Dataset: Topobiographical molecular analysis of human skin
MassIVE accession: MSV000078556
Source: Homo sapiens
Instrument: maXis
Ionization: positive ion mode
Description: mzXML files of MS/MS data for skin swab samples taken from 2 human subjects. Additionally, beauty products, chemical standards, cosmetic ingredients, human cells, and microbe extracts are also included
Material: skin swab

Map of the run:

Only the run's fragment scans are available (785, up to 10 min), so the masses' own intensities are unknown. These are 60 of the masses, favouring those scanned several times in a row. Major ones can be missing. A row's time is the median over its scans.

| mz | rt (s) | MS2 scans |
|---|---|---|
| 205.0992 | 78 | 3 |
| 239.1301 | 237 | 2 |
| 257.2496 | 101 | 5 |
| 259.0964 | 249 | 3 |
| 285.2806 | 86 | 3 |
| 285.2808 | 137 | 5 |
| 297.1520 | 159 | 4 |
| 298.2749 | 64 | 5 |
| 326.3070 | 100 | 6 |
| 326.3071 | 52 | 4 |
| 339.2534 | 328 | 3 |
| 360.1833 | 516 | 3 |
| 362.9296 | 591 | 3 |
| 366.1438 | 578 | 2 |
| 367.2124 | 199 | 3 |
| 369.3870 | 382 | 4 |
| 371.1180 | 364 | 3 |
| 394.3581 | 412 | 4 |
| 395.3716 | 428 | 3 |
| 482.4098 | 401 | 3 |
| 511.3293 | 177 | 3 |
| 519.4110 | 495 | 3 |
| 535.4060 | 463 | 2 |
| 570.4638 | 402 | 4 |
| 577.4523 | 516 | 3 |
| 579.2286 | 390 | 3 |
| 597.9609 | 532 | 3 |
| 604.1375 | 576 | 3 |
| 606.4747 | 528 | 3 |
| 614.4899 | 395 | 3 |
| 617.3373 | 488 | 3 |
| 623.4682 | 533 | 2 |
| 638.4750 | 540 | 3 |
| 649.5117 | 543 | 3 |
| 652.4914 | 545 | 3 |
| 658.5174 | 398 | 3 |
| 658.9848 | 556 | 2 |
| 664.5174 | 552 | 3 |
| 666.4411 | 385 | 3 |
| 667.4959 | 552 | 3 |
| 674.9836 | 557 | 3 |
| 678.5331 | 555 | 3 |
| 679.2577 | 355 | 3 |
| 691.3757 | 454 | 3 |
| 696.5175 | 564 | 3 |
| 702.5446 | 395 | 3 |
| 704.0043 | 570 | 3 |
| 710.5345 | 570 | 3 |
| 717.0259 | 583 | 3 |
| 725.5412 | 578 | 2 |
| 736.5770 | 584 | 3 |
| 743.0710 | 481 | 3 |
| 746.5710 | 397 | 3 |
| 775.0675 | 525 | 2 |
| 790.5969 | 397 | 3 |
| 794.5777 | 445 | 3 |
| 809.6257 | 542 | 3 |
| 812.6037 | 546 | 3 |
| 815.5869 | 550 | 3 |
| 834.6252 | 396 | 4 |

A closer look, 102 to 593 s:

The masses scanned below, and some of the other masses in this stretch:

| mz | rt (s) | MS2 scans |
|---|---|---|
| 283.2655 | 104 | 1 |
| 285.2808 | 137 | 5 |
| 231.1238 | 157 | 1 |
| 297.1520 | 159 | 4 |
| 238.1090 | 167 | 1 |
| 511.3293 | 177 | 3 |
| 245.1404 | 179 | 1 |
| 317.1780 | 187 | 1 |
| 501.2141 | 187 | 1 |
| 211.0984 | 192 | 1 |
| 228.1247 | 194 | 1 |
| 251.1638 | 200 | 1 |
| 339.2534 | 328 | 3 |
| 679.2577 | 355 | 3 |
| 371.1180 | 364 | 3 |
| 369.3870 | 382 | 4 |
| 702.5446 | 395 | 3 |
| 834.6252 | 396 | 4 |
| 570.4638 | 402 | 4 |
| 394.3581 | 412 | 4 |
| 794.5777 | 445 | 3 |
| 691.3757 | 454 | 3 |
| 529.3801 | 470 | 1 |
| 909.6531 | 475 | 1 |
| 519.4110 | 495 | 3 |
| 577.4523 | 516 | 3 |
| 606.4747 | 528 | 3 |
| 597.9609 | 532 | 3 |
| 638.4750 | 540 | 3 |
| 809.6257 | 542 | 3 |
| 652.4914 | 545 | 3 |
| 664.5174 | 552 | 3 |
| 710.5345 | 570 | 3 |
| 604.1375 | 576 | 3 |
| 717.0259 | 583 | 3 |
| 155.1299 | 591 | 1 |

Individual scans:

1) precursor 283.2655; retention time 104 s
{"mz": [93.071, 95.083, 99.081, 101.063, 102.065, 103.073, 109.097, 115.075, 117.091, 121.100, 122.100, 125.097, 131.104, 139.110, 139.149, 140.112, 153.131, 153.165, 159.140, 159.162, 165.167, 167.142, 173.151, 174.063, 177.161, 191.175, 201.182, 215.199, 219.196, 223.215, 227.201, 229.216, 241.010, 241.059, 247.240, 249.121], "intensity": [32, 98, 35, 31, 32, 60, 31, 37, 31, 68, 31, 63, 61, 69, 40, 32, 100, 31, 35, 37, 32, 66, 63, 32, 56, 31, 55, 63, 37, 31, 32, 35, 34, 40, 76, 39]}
Tentative composition C18H35O2+. This scan alone may not settle the call.
Annotated peaks:
247.240: C18H31+ (loss of 2 H2O)
229.216: C14H29O2+ (loss of C4H6)
227.201: C14H27O2+ (loss of C4H8)
215.199: C13H27O2+ (loss of C5H8)
201.182: C12H25O2+ (loss of C6H10)
173.151: C10H21O2+
167.142: C11H19O+
153.165: C11H21+
139.149: C10H19+
139.110: C9H15O+
131.104: C7H15O2+
125.097: C8H13O+
121.100: C9H13+
117.091: C6H13O2+
115.075: C6H11O2+
99.081: C6H11O+
95.083: C7H11+

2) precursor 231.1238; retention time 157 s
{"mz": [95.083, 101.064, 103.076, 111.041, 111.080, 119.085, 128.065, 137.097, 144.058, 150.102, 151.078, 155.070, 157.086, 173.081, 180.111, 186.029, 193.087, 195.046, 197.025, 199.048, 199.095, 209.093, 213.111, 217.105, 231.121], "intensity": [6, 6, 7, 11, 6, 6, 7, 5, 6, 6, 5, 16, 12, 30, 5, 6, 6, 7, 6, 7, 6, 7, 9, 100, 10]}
Tentative composition C11H19O5+. This scan alone may not settle the call.
Annotated peaks:
231.121: C11H19O5+ (precursor)
217.105: C10H17O5+ (loss of CH2)
213.111: C11H17O4+ (loss of H2O)
199.095: C10H15O4+ (loss of CH4O)
173.081: C8H13O4+ (loss of C3H6O)
157.086: C8H13O3+ (loss of C3H6O2)
155.070: C8H11O3+ (loss of C3H8O2)
119.085: C9H11+
111.080: C7H11O+
103.076: C5H11O2+

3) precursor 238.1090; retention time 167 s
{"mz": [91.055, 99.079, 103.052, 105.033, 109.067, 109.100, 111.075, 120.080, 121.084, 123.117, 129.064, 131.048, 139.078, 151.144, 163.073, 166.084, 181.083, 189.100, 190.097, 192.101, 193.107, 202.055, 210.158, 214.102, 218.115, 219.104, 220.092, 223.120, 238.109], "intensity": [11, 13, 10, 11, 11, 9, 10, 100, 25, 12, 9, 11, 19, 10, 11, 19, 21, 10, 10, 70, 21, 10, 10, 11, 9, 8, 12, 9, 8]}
[M+H]+ of C12H15NO4; a weak lead is N-lactoyl-phenylalanine, CC(O)C(=O)NC(Cc1ccccc1)C(=O)O or something close to it. Class: Carboxylic acids and derivatives.
Structure candidates for C12H15NO4 [M+H]+, most likely first:
N-lactoyl-phenylalanine, CC(O)C(=O)NC(Cc1ccccc1)C(=O)O, p=22%
2-[(2-methoxyacetyl)amino]-3-phenylpropanoic acid, COCC(=O)NC(Cc1ccccc1)C(=O)O, p=6%
3-hydroxypropionyl phenylalanine, O=C(CCO)NC(Cc1ccccc1)C(=O)O, p=4%
something else, p=68%
Annotated peaks:
238.109: C12H16NO4+ (precursor)
192.101: C11H14NO2+ (loss of CH2O2)
181.083: C10H13O3+ (loss of C2H3NO)
166.084: C9H12NO2+ (loss of C3H4O2)
163.073: C10H11O2+ (loss of C2H5NO2)
131.048: C9H7O+
123.117: C9H15+
120.080: C8H10N+
109.100: C8H13+
105.033: C7H5O+
103.052: C8H7+
99.079: C6H11O+
91.055: C7H7+

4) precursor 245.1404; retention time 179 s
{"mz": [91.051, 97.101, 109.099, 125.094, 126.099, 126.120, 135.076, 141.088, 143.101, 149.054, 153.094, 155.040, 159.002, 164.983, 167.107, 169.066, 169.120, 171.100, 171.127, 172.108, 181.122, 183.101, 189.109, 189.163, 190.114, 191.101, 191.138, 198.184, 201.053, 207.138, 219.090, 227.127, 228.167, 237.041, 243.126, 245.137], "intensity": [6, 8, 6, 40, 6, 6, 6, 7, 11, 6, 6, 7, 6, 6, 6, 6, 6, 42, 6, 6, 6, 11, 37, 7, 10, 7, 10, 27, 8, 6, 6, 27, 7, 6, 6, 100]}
Tentative composition C12H21O5+. This scan alone may not settle the call.
Annotated peaks:
245.137: C12H21O5+ (precursor)
227.127: C12H19O4+ (loss of H2O)
189.109: C9H17O4+ (loss of C3H4O)
183.101: C10H15O3+ (loss of C2H6O2)
181.122: C11H17O2+ (loss of CH2O2 + H2O)
171.100: C9H15O3+ (loss of C3H6O2)
169.120: C10H17O2+ (loss of C2H4O3)
167.107: C10H15O2+ (loss of C2H6O3)
125.094: C8H13O+
109.099: C8H13+
97.101: C7H13+

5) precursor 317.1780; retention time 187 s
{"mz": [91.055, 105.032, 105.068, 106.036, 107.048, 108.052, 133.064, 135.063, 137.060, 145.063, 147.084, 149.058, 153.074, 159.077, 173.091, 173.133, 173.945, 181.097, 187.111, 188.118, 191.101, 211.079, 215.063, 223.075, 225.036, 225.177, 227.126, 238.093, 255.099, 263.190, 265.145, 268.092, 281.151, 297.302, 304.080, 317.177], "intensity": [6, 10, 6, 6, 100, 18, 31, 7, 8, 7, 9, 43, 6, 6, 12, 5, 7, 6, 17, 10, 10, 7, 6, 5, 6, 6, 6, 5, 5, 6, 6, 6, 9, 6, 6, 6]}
Tentative composition C19H25O4+.
Annotated peaks:
317.177: C19H25O4+ (precursor)
281.151: C19H21O2+ (loss of 2 H2O)
265.145: C15H21O4+ (loss of C4H4)
255.099: C16H15O3+
227.126: C12H19O4+ (loss of C7H6)
187.111: C13H15O+
173.133: C13H17+
149.058: C9H9O2+
145.063: C10H9O+
137.060: C8H9O2+
135.063: C5H11O4+
133.064: C9H9O+
107.048: C7H7O+
105.068: C8H9+
105.032: C7H5O+
91.055: C7H7+

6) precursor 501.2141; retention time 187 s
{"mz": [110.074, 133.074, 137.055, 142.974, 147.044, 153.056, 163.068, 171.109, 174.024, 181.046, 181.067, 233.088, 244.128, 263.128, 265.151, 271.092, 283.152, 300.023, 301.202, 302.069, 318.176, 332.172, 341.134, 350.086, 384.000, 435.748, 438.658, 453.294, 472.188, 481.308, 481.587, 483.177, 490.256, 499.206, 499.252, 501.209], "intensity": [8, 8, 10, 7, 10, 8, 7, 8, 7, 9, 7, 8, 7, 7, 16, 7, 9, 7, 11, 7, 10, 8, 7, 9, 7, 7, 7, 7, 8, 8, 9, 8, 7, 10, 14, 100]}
Tentative composition C25H34NaO9+. Another ion of the same compound would help confirm this.

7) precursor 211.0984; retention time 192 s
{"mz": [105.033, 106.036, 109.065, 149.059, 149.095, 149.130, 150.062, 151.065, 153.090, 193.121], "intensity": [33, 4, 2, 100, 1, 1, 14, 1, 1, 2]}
Tentatively 2-(2-Hydroxyethoxy)ethyl benzoate, O=C(OCCOCCO)c1ccccc1 (C11H14O4, [M+H]+).
Structure candidates for C11H14O4 [M+H]+, most likely first:
2-(2-Hydroxyethoxy)ethyl benzoate, O=C(OCCOCCO)c1ccccc1, p=57%
2-(1-hydroxyethoxy)ethyl benzoate, CC(O)OCCOC(=O)c1ccccc1, p=4%
something else, p=39%
Annotated peaks:
149.059: C9H9O2+ (loss of C2H6O2)
105.033: C7H5O+

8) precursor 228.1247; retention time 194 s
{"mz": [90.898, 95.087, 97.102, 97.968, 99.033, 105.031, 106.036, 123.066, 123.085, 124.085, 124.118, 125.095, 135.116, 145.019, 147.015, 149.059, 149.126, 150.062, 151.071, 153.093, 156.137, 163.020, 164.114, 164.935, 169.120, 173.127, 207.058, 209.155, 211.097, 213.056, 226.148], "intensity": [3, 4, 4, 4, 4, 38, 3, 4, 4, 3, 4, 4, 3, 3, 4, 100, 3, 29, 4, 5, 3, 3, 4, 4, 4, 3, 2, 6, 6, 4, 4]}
Elutes with scan 7, and the two masses fit one molecule, C11H14O4, as [M+H]+ there and [M+NH4]+ here. Tentatively 2-(2-Hydroxyethoxy)ethyl benzoate, O=C(OCCOCCO)c1ccccc1 (C11H14O4, [M+NH4]+). This scan alone may not settle the call.
Structure candidates for C11H14O4 [M+NH4]+, most likely first:
2-(2-Hydroxyethoxy)ethyl benzoate, O=C(OCCOCCO)c1ccccc1, p=60%
something else, p=40%
Annotated peaks:
211.097: C11H15O4+ (loss of NH3)
149.059: C9H9O2+
123.066: C4H11O4+
105.031: C7H5O+

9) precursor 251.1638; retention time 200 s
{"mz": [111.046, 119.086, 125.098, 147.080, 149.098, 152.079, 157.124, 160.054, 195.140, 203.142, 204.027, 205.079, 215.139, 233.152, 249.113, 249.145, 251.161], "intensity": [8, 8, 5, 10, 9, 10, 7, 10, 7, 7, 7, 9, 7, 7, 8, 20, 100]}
Tentative composition C15H23O3+.

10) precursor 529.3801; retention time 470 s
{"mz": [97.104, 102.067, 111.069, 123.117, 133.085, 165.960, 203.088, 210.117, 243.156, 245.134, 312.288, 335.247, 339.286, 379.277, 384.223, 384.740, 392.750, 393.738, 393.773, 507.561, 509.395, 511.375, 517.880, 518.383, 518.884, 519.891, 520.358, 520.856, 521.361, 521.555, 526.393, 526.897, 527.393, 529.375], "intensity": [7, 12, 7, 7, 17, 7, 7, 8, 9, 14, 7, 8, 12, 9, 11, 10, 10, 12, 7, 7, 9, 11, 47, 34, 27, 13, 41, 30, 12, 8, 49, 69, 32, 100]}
Tentative composition C33H51O5+. What was isolated is the M+2 isotope of that ion.

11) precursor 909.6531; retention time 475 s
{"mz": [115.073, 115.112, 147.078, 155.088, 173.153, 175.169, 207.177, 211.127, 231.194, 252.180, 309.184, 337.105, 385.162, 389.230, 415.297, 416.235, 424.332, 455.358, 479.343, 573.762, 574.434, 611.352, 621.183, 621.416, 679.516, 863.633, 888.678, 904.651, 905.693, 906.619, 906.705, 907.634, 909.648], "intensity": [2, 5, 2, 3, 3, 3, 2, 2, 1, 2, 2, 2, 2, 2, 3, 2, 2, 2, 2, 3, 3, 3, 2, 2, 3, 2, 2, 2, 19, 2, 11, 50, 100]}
Tentative composition C46H94NaO15+. Another ion of the same compound would help confirm this.

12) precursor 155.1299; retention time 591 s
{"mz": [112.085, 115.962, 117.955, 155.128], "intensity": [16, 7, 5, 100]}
Ion C7H15N4+, likely [M+H]+ of C7H14N4; structure open. This scan alone may not settle the call.
Structure candidates for C7H14N4 [M+H]+, most likely first:
1,3,5-triazatricyclo[3.3.1.13,7]decan-7-amine, NC12CN3CN(CN(C3)C1)C2, p=19%
something else, p=81%
Annotated peaks:
155.128: C7H15N4+ (precursor)
112.085: C5H10N3+ (loss of C2H5N)

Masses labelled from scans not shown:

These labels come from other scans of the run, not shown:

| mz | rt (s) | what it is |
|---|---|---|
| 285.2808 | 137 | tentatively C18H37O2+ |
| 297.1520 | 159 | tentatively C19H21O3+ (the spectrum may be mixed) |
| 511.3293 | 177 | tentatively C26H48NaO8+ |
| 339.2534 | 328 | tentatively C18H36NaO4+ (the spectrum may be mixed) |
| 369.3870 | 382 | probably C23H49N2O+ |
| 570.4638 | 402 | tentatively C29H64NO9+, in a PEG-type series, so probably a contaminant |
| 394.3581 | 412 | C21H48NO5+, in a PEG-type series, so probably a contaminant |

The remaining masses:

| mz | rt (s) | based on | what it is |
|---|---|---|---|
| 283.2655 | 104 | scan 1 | tentatively C18H35O2+ |
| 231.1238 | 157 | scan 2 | tentatively C11H19O5+ |
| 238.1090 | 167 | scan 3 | tentatively N-lactoyl-phenylalanine or an isomer, C12H15NO4 [M+H]+ |
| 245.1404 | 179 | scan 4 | tentatively C12H21O5+ |
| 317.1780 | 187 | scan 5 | tentatively C19H25O4+ |
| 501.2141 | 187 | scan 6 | tentatively C25H34NaO9+ |
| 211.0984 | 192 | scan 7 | tentatively 2-(2-Hydroxyethoxy)ethyl benzoate, C11H14O4 [M+H]+, usually a lab contaminant |
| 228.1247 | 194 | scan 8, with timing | probably [M+NH4]+ of the molecule that gives 211.0984 (tentatively 2-(2-Hydroxyethoxy)ethyl benzoate), usually a lab contaminant |
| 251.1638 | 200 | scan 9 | tentatively C15H23O3+ |
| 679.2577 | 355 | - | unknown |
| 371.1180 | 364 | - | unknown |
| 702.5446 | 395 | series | probably a PEG-type polymer or detergent, one of a series with steps of C2H4O |
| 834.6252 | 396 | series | probably a PEG-type polymer or detergent, one of a series with steps of C2H4O |
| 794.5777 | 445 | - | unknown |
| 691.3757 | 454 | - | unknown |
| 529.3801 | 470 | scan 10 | perhaps an isotope peak of C33H51O5+ |
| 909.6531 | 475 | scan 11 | tentatively C46H94NaO15+ |
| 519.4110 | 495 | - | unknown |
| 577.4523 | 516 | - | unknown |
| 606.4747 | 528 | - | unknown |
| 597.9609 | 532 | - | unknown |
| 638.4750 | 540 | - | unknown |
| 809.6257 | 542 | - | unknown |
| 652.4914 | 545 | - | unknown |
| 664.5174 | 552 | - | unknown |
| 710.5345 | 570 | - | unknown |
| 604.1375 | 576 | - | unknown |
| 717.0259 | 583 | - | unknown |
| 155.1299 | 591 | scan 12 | probably C7H14N4 [M+H]+ |

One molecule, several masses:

- At 192 s, 2 masses probably come from one molecule, tentatively 2-(2-Hydroxyethoxy)ethyl benzoate (C11H14O4), usually a lab contaminant: 211.0984 [M+H]+ and 228.1247 [M+NH4]+.